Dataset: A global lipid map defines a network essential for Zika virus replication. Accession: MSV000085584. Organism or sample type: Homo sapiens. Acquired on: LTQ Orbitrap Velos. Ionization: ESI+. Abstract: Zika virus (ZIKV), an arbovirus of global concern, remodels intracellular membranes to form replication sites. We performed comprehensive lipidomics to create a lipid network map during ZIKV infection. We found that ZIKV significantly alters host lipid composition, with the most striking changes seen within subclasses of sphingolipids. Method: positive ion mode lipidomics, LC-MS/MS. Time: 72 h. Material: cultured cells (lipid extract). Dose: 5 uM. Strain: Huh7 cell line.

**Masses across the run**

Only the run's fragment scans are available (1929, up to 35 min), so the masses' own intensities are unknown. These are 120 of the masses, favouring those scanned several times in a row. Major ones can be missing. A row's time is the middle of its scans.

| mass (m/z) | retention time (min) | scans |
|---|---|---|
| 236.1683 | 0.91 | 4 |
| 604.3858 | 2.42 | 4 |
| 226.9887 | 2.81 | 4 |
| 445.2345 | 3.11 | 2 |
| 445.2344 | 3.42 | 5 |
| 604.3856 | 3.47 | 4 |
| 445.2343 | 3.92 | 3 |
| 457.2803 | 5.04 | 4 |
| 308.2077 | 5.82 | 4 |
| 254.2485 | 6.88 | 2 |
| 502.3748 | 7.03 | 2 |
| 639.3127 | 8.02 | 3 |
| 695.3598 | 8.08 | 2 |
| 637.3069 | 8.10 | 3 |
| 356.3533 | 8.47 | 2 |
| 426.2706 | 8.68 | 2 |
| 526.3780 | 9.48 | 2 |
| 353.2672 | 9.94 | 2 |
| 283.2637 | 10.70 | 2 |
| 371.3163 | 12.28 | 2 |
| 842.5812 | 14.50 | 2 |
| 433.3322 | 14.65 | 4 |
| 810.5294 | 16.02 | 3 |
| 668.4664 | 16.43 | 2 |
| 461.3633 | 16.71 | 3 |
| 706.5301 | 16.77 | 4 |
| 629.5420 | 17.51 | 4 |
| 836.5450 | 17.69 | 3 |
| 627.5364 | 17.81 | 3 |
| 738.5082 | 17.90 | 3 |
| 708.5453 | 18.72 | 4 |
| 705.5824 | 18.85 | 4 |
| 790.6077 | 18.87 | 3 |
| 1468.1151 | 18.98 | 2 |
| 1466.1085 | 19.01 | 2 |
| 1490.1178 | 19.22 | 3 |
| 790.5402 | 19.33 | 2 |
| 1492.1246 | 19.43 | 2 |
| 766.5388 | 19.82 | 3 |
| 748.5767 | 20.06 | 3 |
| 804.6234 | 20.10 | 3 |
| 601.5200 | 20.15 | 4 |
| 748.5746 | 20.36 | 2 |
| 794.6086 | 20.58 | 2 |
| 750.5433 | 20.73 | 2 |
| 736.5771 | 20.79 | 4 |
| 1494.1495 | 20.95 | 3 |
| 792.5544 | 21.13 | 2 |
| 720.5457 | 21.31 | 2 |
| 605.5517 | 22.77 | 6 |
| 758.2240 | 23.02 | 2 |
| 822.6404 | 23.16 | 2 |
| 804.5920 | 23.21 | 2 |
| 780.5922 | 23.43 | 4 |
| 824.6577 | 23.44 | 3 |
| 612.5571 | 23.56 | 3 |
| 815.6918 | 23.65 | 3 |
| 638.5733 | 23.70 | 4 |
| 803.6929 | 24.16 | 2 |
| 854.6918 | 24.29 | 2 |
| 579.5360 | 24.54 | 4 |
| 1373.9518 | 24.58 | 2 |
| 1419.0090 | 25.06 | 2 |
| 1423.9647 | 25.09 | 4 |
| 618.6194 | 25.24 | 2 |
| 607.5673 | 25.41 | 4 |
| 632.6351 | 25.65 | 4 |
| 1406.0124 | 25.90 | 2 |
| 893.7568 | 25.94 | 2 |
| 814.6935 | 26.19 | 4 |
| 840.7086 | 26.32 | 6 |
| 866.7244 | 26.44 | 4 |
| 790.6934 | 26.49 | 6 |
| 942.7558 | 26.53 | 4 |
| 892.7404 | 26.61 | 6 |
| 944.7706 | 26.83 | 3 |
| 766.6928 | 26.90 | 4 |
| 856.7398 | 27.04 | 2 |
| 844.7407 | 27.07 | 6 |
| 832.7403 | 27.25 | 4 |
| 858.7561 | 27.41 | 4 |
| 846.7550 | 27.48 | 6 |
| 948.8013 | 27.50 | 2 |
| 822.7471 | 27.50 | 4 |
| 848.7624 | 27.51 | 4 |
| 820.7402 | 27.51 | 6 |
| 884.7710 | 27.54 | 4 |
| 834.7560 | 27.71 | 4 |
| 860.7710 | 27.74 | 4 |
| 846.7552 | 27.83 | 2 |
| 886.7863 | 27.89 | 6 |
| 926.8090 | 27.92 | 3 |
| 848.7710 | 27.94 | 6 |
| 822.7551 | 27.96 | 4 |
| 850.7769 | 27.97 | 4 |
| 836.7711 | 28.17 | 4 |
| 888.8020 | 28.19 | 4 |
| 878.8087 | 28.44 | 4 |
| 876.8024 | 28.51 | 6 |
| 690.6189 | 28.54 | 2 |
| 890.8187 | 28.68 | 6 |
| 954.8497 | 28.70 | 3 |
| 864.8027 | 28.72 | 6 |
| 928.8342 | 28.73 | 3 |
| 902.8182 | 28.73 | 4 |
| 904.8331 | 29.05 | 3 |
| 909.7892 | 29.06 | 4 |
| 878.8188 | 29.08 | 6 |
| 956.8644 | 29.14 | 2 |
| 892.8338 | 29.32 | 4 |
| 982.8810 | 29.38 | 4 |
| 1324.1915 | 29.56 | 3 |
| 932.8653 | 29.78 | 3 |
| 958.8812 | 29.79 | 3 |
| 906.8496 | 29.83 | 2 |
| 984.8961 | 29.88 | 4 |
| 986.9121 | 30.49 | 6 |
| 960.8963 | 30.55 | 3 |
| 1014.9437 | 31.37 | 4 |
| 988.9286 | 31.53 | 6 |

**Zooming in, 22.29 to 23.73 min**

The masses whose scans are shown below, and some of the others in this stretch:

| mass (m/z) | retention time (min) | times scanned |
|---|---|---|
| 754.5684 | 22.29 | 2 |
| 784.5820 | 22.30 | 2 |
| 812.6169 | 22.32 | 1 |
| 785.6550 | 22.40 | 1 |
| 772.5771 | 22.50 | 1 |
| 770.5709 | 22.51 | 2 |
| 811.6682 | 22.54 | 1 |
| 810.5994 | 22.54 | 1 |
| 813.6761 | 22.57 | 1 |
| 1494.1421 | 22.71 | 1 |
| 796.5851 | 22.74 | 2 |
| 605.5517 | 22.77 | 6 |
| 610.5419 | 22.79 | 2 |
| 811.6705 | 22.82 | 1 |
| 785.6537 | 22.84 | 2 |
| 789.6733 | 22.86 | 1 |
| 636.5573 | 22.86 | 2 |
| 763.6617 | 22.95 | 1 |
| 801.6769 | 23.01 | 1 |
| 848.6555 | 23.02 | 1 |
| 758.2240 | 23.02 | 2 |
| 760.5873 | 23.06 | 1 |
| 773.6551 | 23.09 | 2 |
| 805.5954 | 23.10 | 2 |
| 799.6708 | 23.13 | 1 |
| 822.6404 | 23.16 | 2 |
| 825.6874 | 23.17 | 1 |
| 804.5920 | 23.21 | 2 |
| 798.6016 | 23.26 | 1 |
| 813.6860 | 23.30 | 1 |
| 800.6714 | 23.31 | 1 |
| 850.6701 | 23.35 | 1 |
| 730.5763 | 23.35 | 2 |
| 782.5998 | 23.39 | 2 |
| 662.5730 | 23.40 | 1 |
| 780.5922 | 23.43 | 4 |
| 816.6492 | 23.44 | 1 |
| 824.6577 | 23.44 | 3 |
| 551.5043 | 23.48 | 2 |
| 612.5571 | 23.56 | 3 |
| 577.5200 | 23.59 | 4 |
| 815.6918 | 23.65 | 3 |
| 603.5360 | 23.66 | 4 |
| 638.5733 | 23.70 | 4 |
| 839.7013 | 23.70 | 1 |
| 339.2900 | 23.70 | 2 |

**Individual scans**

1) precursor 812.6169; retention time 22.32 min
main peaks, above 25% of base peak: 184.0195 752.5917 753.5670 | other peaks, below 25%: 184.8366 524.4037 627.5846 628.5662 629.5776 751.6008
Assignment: Composition C46H87NO8P+; not identified further. A better scan would help confirm this.

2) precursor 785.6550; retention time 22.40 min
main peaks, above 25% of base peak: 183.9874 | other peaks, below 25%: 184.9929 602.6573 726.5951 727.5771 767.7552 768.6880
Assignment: Tentative composition C45H90N2O6P+. A better scan would help confirm this.

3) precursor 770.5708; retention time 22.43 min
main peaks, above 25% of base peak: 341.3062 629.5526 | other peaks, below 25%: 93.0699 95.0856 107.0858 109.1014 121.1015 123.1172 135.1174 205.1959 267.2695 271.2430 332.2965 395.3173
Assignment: phosphatidylethanolamine; PE 38:3; C43H80NO8P; [M+H]+.
Peak formulas, by exact mass: 93.0699 C7H9+; 95.0856 C7H11+; 107.0858 C8H11+; 109.1014 C8H13+; 121.1015 C9H13+; 123.1172 C9H15+; 135.1174 C10H15+; 205.1959 C15H25+; 267.2695 C18H35O+; 271.2430 C20H31+; 332.2965 C22H38NO+; 341.3062 C21H41O3+; 395.3173 C24H43O4+; 629.5526 C41H73O4+

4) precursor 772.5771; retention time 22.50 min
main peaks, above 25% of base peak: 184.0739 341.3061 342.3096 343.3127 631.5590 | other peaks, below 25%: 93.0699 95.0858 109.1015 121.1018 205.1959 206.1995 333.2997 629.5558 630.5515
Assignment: Composition C43H81NO8P+; not identified further. Confidence 0.93. Class: Glycerophospholipids. The selected precursor is its M+2 isotope peak.

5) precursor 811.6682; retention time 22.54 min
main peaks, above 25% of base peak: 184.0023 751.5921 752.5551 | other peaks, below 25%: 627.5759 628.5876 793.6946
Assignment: Tentative composition C45H93N2NaO6P+. A better scan would help confirm this.

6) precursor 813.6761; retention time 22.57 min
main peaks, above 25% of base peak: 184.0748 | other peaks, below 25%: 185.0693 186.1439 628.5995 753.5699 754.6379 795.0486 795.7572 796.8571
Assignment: Tentative composition C45H93N2NaO6P+. The selected precursor is its M+2 isotope peak. Confidence 0.60.

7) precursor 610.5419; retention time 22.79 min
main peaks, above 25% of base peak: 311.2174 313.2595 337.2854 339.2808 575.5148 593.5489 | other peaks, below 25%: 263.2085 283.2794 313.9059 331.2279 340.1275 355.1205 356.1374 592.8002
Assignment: Tentative composition C37H72NO5+. Some main peaks are unassigned, so the spectrum may be mixed.

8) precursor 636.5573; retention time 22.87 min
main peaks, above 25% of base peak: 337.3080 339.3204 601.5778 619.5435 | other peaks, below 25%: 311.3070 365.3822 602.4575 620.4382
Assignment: Tentative composition C39H74NO5+. A better scan would help confirm this. Some main peaks are unassigned, so the spectrum may be mixed.

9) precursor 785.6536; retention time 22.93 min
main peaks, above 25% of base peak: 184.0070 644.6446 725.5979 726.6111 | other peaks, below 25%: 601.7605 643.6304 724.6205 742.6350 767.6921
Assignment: A weak lead: PE-Cer 43:2;O2, C45H89N2O6P, [M+H]+. Confidence 0.60.
Peak formulas, by exact mass: 725.5979 C42H82N2O5P+ (loss of C3H8O)

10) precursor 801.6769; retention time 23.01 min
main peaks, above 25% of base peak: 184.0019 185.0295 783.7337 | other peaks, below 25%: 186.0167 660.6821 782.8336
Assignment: A weak lead: PE-Cer 44:2;O2, C46H91N2O6P, [M+H]+. The selected precursor is its M+2 isotope peak. Confidence 0.67.

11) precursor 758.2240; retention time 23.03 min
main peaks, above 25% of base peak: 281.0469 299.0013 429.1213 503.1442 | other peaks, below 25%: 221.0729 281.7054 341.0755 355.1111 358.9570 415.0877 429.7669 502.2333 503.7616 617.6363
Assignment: Reads as siloxane background ion. A better scan would help confirm this. Confidence 0.93.

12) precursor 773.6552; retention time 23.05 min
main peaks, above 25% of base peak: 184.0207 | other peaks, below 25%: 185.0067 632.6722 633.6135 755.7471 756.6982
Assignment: Tentative composition C44H90N2O6P+. Some main peaks are unassigned, so the spectrum may be mixed.

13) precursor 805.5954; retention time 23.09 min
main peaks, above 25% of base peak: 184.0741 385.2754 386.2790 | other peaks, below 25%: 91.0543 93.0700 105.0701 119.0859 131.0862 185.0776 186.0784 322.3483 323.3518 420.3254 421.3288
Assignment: Tentative composition C47H83NO7P+. The selected precursor is its M+1 isotope peak. Confidence 0.62.

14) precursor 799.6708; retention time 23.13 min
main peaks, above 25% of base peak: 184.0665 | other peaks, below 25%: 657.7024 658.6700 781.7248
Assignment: Composition C46H92N2O6P+; not identified further. A better scan would help confirm this.

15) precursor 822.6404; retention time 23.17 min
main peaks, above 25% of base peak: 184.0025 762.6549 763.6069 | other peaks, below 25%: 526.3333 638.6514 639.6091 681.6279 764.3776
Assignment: A weak lead: PC O-40:5, C48H88NO7P, [M+H]+. A better scan would help confirm this. Confidence 0.52.
Peak formulas, by exact mass: 526.3333 C28H49NO6P+

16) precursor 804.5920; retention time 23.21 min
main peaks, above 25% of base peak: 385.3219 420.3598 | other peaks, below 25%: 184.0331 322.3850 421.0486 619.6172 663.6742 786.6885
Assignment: Composition C47H83NO7P+; not identified further. Confidence 0.98. Class: Glycerophospholipids. A better scan would help confirm this.
Peak formulas, by exact mass: 420.3598 C23H51NO3P+

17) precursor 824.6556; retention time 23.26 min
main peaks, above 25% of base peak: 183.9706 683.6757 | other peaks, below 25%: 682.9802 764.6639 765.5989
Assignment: Tentative composition C48H91NO7P+. A better scan would help confirm this. Some main peaks are unassigned, so the spectrum may be mixed.

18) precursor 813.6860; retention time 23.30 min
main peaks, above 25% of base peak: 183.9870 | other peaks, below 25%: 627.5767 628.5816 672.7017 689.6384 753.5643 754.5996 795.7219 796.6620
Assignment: Tentative composition C47H94N2O6P+. A better scan would help confirm this.

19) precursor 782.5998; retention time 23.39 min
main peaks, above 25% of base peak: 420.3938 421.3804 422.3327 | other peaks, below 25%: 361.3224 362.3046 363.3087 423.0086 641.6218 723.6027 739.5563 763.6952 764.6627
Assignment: Tentative composition C45H83NO7P+. The selected precursor is its M+2 isotope peak. Confidence 0.69.

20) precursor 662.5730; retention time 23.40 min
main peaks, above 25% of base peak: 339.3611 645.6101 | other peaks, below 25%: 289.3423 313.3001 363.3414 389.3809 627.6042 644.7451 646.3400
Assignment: Composition C41H76NO5+; not identified further. A better scan would help confirm this. Some main peaks are unassigned, so the spectrum may be mixed.

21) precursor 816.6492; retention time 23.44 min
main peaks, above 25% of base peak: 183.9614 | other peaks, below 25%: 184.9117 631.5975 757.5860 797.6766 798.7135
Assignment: Tentative composition C46H91NO8P+. Some main peaks are unassigned, so the spectrum may be mixed.

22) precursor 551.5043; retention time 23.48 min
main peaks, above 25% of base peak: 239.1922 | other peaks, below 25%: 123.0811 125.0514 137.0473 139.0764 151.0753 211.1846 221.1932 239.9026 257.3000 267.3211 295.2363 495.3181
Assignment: Composition C35H67O4+; not identified further. A better scan would help confirm this.

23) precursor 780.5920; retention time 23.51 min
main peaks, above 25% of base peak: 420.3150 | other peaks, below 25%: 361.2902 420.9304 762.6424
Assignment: Tentative composition C45H83NO7P+. Confidence 0.82.
Peak formulas, by exact mass: 361.2902 C27H37+

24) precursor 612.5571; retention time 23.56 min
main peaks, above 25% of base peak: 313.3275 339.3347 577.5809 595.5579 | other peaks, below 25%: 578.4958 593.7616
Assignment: Tentative composition C37H74NO5+. A better scan would help confirm this.

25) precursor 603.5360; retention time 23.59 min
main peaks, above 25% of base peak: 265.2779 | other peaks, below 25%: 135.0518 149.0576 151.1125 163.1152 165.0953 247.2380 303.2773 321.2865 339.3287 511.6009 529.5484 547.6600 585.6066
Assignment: Tentative composition C39H71O4+. Some main peaks are unassigned, so the spectrum may be mixed.

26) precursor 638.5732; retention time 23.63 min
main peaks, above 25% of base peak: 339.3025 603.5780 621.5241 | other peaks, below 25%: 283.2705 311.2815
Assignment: Tentative composition C39H76NO5+. Some main peaks are unassigned, so the spectrum may be mixed.

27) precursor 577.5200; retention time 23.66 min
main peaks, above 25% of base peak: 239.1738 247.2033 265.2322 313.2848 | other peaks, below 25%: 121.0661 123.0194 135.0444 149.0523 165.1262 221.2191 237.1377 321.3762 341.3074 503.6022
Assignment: Composition C37H69O4+; not identified further. A better scan would help confirm this. Some main peaks are unassigned, so the spectrum may be mixed.

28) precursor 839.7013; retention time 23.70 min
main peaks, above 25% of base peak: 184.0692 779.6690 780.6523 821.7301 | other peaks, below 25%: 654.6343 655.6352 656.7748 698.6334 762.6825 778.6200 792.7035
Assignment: Tentative composition C49H96N2O6P+.

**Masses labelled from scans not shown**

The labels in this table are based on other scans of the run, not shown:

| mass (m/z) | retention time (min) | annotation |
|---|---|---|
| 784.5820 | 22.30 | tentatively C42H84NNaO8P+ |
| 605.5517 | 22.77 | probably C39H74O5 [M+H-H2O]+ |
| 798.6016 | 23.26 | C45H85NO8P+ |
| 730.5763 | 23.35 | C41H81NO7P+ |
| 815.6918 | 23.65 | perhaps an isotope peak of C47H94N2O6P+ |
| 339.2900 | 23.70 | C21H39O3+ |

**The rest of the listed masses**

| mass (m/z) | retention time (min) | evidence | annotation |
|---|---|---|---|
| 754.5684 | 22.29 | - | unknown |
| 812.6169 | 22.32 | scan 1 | probably C46H87NO8P+ |
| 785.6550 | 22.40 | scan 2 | tentatively C45H90N2O6P+ |
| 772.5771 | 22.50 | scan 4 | perhaps an isotope peak of C43H81NO8P+ |
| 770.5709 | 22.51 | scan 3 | PE 38:3, C43H80NO8P [M+H]+ |
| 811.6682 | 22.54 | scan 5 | tentatively C45H93N2NaO6P+ |
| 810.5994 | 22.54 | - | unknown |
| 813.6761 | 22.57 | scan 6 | perhaps an isotope peak of C45H93N2NaO6P+ |
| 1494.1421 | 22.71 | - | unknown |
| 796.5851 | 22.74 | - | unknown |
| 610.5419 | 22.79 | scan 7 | tentatively C37H72NO5+ (the spectrum may be mixed) |
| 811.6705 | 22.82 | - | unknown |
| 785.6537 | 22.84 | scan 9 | tentatively PE-Cer 43:2;O2, C45H89N2O6P [M+H]+ |
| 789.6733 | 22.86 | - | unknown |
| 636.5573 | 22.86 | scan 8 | tentatively C39H74NO5+ (the spectrum may be mixed) |
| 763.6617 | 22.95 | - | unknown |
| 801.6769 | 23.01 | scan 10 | perhaps an isotope peak of C46H92N2O6P+ |
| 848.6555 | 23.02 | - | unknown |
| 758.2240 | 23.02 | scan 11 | probably a siloxane background ion |
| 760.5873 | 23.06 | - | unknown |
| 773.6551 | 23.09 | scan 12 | tentatively C44H90N2O6P+ (the spectrum may be mixed) |
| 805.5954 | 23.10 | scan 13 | perhaps an isotope peak of C47H83NO7P+ |
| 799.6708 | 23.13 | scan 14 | probably C46H92N2O6P+ |
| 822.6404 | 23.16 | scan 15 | tentatively PC O-40:5, C48H88NO7P [M+H]+ |
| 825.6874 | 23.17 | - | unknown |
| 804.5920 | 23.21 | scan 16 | probably C47H83NO7P+ |
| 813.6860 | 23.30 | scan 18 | tentatively C47H94N2O6P+ |
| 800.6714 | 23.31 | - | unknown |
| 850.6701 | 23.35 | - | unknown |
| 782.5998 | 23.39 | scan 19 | perhaps an isotope peak of C45H83NO7P+ |
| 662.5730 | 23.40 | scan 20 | probably C41H76NO5+ (the spectrum may be mixed) |
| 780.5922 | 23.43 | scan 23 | tentatively C45H83NO7P+ |
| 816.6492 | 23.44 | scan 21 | tentatively C46H91NO8P+ (the spectrum may be mixed) |
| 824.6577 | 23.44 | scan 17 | tentatively C48H91NO7P+ (the spectrum may be mixed) |
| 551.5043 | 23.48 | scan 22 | probably C35H67O4+ |
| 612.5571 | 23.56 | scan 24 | tentatively C37H74NO5+ |
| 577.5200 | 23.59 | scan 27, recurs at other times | probably C37H69O4+ (the spectrum may be mixed) (perhaps background, or a peak's tail) |
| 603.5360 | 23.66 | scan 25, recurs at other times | tentatively C39H71O4+ (the spectrum may be mixed) (perhaps background, or a peak's tail) |
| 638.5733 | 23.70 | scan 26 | tentatively C39H76NO5+ (the spectrum may be mixed) |
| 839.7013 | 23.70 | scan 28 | tentatively C49H96N2O6P+ |